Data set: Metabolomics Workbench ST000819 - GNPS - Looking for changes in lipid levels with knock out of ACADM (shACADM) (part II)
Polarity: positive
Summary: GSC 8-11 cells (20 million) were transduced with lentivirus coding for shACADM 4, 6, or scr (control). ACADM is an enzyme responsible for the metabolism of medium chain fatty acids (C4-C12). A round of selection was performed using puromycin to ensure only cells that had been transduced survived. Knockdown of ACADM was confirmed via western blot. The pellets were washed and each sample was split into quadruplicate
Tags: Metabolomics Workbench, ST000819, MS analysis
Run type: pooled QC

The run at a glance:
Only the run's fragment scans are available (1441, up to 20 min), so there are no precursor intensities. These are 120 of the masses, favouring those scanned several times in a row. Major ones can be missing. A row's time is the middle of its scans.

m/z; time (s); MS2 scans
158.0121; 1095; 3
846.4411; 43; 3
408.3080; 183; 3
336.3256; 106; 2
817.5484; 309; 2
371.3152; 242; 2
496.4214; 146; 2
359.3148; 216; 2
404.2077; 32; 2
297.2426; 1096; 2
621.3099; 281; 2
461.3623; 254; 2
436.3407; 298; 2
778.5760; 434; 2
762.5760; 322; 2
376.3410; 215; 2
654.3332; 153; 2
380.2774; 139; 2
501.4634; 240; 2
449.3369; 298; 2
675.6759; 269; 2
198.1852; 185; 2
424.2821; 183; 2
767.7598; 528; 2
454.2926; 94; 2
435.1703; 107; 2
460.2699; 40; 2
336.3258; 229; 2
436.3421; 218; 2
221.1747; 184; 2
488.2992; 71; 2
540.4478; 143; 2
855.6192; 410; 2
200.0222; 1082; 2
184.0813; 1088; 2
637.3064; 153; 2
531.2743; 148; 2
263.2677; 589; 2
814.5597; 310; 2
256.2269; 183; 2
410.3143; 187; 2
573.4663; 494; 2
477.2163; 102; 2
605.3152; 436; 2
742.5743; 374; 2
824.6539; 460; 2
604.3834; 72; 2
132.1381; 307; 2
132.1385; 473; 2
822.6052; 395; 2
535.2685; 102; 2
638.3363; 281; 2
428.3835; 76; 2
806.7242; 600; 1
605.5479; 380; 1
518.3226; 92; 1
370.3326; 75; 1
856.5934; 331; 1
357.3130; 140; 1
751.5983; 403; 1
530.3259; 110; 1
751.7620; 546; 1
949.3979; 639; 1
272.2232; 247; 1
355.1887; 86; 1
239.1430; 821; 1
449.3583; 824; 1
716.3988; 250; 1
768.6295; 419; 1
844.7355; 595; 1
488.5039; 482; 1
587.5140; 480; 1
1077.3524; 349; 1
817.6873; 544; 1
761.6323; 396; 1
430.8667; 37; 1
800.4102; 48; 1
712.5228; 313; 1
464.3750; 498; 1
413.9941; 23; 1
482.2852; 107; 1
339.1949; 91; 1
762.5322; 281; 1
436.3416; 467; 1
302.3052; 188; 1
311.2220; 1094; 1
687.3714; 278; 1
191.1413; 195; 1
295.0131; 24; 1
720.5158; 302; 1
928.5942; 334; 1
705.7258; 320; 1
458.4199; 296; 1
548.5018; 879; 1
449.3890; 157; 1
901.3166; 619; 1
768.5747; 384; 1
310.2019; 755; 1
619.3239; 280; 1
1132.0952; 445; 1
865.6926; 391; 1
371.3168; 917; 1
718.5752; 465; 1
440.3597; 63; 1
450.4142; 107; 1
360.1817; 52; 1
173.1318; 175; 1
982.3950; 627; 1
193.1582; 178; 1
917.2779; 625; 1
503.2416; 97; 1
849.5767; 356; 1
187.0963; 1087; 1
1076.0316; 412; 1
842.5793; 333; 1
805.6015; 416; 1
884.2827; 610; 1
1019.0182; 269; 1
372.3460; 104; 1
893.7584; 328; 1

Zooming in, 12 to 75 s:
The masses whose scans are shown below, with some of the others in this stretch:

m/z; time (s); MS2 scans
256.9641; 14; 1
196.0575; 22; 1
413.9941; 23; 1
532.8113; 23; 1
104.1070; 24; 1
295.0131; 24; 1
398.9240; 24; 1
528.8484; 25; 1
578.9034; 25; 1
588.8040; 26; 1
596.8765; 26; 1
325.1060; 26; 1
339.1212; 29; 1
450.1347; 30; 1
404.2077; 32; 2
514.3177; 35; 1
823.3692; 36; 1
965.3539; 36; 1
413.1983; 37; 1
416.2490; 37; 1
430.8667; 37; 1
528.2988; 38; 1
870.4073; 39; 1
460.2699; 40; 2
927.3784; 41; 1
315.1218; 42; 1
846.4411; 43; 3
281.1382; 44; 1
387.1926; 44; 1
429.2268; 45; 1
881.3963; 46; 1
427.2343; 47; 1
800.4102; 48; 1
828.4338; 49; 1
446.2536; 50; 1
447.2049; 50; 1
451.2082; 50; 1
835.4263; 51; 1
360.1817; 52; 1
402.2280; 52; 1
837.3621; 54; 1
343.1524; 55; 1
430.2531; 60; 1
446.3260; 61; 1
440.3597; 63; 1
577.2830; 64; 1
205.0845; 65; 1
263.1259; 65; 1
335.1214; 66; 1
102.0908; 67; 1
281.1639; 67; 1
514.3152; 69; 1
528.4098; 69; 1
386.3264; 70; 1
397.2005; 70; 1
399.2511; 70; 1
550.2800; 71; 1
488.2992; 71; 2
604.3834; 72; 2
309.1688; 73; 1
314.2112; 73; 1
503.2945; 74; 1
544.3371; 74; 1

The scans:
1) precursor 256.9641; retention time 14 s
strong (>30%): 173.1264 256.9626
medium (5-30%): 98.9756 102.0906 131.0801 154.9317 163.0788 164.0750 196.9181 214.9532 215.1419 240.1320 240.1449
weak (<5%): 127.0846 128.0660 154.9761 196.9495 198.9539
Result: Reads as inorganic or metal-containing ion.

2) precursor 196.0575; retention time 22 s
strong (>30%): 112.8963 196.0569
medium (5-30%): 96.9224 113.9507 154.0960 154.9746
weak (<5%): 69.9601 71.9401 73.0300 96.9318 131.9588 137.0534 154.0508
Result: Tentative composition C7H11NNaO4+. This ion alone may not settle the call.

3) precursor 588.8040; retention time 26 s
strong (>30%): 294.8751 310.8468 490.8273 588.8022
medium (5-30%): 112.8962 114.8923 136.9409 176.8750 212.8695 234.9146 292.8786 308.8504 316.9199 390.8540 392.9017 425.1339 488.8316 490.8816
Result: Reads as inorganic or metal-containing ion.

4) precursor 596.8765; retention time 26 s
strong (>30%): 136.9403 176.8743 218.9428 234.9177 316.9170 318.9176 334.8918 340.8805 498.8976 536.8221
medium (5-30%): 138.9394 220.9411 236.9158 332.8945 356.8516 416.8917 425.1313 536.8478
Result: Reads as inorganic or metal-containing ion.

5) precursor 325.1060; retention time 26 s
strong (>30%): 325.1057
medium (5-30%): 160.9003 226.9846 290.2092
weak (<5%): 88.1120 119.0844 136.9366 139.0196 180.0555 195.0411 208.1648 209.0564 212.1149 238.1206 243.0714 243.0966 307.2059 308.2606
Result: Low-mass fragments fit 88.1120 C5H14N+. Formula: undetermined. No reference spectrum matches.

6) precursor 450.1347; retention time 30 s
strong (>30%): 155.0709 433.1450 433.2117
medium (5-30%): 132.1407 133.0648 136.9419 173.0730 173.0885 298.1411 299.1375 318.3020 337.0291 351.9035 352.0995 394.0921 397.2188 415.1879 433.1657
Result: Low-mass fragments fit 155.0709 C8H11O3+. Formula: undetermined. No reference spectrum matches.

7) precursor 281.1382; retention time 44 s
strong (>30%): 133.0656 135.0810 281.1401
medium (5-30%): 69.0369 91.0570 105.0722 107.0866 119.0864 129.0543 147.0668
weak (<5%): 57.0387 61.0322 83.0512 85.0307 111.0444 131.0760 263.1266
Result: Ion formula C15H21O5+; adduct and structure open.
Annotated peaks: 281.1401: precursor; 263.1266: C15H19O4+ (H2O lost); 135.0810: C9H11O+; 133.0656: C9H9O+; 129.0543: C6H9O3+; 119.0864: C9H11+; 107.0866: C8H11+

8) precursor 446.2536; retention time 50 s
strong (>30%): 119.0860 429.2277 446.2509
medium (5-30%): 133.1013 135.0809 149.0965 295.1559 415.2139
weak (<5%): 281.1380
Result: Neutral losses: NH3 to 429.2277. Formula candidates: C25H36NO6+ 0.80; C20H41NNaO6S+ 0.10; C22H40NO6S+ 0.08. Top candidate: [M+NH4]+ of C25H32O6. Assuming C25H36NO6+: assigned product ions: 429.2277 C25H33O6+, 415.2139 C24H31O6+, 295.1559 C16H23O5+, 281.1380 C15H21O5+, 149.0965 C10H13O+, 135.0809 C9H11O+, 133.1013 C10H13+, 119.0860 C9H11+. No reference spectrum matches.

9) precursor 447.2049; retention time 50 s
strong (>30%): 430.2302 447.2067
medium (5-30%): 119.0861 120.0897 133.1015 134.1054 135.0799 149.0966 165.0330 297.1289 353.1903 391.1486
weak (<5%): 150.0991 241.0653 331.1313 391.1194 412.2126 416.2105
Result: Low-mass fragments fit 133.1015 C10H13+, 119.0861 C9H11+. Formula: undetermined. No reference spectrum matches.

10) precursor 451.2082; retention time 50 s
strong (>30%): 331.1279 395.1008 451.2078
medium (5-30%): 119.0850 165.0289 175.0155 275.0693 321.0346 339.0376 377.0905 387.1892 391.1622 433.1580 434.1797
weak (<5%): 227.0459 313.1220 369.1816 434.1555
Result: Tentative composition C25H32NaO6+. This ion alone may not settle the call.

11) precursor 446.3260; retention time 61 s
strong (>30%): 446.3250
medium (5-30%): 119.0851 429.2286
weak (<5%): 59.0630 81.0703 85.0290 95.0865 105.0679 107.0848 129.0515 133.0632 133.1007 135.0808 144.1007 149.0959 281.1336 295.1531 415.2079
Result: Low-mass fragments fit 119.0851 C9H11+, 85.0290 C4H5O2+. Formula: undetermined. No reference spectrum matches.

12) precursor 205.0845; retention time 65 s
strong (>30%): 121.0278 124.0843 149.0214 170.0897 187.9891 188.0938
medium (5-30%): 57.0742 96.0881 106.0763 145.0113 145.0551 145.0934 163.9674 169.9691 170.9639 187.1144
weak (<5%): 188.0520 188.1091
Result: Tentative composition C12H13O3+. A better scan would help confirm this. Some main peaks are unassigned, so the spectrum may be mixed.

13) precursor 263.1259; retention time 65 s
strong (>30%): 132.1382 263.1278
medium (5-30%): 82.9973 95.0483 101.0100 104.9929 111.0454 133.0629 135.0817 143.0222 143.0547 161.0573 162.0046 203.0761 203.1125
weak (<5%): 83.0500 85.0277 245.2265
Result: Low-mass fragments fit 135.0817 C9H11O+, 132.1382 C7H18NO+, 83.0500 C5H7O+. Formula: undetermined. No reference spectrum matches.

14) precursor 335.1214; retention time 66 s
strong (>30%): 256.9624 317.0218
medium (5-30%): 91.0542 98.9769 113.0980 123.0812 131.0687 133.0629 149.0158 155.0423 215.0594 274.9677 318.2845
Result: Low-mass fragments fit 123.0812 C8H11O+, 91.0542 C7H7+. Formula: undetermined. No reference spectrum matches.

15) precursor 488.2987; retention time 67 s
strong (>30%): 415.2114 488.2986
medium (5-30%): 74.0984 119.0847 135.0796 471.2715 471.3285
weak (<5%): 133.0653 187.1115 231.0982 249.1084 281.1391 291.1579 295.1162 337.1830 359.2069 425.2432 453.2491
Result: Tentative composition C28H42NO6+.
Annotated peaks: 488.2986: precursor; 471.2715: C28H39O6+ (NH3 lost); 415.2114: C24H31O6+ (C4H11N lost); 295.1162: C15H19O6+; 281.1391: C15H21O5+; 187.1115: C13H15O+; 135.0796: C9H11O+; 133.0653: C9H9O+; 119.0847: C9H11+

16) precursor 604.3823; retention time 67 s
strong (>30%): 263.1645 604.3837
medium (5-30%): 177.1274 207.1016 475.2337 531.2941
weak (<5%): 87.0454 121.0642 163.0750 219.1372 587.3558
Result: Likely Cc1cc(CCC(=O)OCCOCCOCCOC(=O)CCc2cc(C)c(O)c(C(C)(C)C)c2)cc(C(C)(C)C)c1O (C34H50O8, [M+NH4]+).
Ranked candidates for C34H50O8 [M+NH4]+: 81% Cc1cc(CCC(=O)OCCOCCOCCOC(=O)CCc2cc(C)c(O)c(C(C)(C)C)c2)cc(C(C)(C)C)c1O; 5% Cc1cc(O)c(C(C)(C)C)cc1CCC(=O)OCCOCCOCCOC(=O)CCc1cc(C(C)(C)C)c(O)cc1C; 14% none of these
Annotated peaks: 604.3837: precursor; 587.3558: C34H51O8+ (NH3 lost); 531.2941: C30H43O8+ (C4H11N lost); 475.2337: C26H35O8+; 263.1645: C16H23O3+; 219.1372: C14H19O2+; 207.1016: C12H15O3+; 177.1274: C12H17O+; 163.0750: C10H11O2+

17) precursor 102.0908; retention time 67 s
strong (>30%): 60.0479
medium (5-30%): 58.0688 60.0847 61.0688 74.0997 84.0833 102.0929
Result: Tentative composition C5H12NO+.

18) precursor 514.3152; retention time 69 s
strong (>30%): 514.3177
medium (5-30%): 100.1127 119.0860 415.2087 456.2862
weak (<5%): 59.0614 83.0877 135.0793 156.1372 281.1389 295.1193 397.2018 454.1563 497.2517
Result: Low-mass fragments fit 119.0860 C9H11+, 100.1127 C6H14N+. Formula candidates: C30H44NO6+ 0.42. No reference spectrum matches.

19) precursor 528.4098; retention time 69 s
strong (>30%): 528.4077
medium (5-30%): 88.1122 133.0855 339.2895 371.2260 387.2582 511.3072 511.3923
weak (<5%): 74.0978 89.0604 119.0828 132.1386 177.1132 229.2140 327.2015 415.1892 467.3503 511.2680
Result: Ion formula C26H58NO9+; adduct and structure open. A better scan would help confirm this.

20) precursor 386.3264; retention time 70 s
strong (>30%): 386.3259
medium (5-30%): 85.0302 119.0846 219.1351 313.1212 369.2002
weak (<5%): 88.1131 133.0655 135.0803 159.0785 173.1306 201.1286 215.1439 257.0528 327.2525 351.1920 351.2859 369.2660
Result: Tentative composition C22H44NO4+.

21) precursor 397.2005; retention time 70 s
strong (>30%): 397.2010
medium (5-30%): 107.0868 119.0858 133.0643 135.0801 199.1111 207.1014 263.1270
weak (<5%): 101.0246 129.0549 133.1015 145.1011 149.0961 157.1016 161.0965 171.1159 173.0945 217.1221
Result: Tentative composition C24H29O5+.
Ranked candidates for C24H30O6 [M+H-H2O]+: 10% Dimethyldibenzylidene sorbitol, Cc1ccc(C2OC3COC(c4ccc(C)c(C)c4)OC3C(C(O)CO)O2)cc1C; 3% Cc1cc(C)cc(C2OC3COC(c4cc(C)cc(C)c4)OC3C(C(O)CO)O2)c1; 87% none of these
Annotated peaks: 397.2010: precursor; 263.1270: C15H19O4+; 217.1221: C14H17O2+; 207.1014: C12H15O3+; 199.1111: C14H15O+; 171.1159: C13H15+; 161.0965: C11H13O+; 157.1016: C12H13+; 149.0961: C10H13O+; 145.1011: C11H13+; 135.0801: C9H11O+; 133.1015: C10H13+; 133.0643: C9H9O+; 129.0549: C6H9O3+; 119.0858: C9H11+; 107.0868: C8H11+; 101.0246: C4H5O3+

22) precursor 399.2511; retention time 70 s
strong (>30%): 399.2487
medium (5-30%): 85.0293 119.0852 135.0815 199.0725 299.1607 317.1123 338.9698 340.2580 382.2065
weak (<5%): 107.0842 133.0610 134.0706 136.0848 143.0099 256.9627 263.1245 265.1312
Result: Likely Tri(butoxyethyl)phosphate, CCCCOCCOP(=O)(OCCOCCCC)OCCOCCCC (C18H39O7P, [M+H]+).
Ranked candidates for C18H39O7P [M+H]+: 87% Tri(butoxyethyl)phosphate, CCCCOCCOP(=O)(OCCOCCCC)OCCOCCCC; 13% none of these
Annotated peaks: 399.2487: precursor; 299.1607: C12H28O6P+; 199.0725: C6H16O5P+; 143.0099: C2H8O5P+; 135.0815: C9H11O+; 119.0852: C9H11+; 85.0293: C4H5O2+

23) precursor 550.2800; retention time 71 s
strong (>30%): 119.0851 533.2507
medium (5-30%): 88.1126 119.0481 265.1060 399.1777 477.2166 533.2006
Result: Tentative composition C32H40NO7+.
Annotated peaks: 533.2507: C32H37O7+ (NH3 lost); 477.2166: C28H31NO6+•; 399.1777: C23H27O6+; 265.1060: C14H17O5+; 119.0851: C9H11+; 119.0481: C8H7O+

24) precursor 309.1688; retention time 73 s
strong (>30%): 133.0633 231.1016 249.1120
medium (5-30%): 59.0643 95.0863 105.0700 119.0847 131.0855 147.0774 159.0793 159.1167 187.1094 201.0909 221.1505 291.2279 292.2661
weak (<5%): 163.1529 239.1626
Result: Low-mass fragments fit 159.1167 C12H15+, 131.0855 C10H11+, 105.0700 C8H9+, 95.0863 C7H11+. Formula: undetermined. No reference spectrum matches.

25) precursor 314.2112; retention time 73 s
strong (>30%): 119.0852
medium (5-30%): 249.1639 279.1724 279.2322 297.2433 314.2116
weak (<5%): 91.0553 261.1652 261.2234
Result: Ion C20H28NO2+, likely [M+NH4]+ of C20H24O2; structure open.
Annotated peaks: 314.2116: precursor; 279.1724: C20H23O+ (H2O + NH3 lost); 261.1652: C20H21+ (2 H2O + NH3 lost); 249.1639: C19H21+; 119.0852: C9H11+

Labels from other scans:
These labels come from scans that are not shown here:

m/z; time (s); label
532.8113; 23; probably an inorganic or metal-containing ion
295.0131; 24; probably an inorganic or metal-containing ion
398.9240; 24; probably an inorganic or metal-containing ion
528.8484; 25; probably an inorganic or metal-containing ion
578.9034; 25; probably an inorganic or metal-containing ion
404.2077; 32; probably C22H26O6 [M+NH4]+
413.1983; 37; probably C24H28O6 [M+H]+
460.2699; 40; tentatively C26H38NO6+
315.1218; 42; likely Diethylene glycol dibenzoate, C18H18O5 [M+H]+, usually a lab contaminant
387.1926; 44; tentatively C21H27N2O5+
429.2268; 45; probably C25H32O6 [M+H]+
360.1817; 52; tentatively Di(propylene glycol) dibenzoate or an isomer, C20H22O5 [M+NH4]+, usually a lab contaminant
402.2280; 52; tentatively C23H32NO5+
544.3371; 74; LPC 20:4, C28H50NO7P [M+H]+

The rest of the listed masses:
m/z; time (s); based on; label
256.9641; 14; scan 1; probably an inorganic or metal-containing ion
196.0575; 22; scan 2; tentatively C7H11NNaO4+
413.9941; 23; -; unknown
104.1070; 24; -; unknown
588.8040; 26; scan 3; probably an inorganic or metal-containing ion
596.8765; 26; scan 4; probably an inorganic or metal-containing ion
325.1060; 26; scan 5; unknown
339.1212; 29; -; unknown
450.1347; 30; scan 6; unknown
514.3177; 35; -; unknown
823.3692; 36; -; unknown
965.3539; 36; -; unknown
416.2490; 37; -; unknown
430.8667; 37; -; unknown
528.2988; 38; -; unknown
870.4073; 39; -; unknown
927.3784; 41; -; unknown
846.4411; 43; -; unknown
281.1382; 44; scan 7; C15H21O5+
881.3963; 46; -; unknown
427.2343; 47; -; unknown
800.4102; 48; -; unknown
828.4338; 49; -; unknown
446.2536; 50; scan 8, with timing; probably [M+NH4]+ of the molecule that gives 429.2268 (C25H32O6)
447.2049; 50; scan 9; unknown
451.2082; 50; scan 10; tentatively C25H32NaO6+
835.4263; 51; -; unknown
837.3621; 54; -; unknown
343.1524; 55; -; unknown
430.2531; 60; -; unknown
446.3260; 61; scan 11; unknown
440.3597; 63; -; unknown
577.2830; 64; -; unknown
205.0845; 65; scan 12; tentatively C12H13O3+ (the spectrum may be mixed)
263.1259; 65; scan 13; unknown
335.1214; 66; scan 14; unknown
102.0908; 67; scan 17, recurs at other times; tentatively C5H12NO+ (perhaps background, or a peak's tail)
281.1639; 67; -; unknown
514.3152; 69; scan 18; unknown
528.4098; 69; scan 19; probably C26H58NO9+
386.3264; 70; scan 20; tentatively C22H44NO4+
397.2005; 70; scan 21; tentatively C24H29O5+
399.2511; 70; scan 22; likely Tri(butoxyethyl)phosphate, C18H39O7P [M+H]+, usually a lab contaminant
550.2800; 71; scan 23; tentatively C32H40NO7+
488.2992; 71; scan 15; tentatively C28H42NO6+
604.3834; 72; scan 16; likely Cc1cc(CCC(=O)OCCOCCOCCOC(=O)CCc2cc(C)c(O)c(C(C)(C)C)c2)cc(C(C)(C)C)c1O, C34H50O8 [M+NH4]+, usually a lab contaminant
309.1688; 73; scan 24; unknown
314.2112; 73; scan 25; probably C20H24O2 [M+NH4]+
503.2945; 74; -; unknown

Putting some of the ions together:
- At 45 s, 2 masses probably come from one molecule, C25H32O6: 429.2268 [M+H]+ and 446.2536 [M+NH4]+.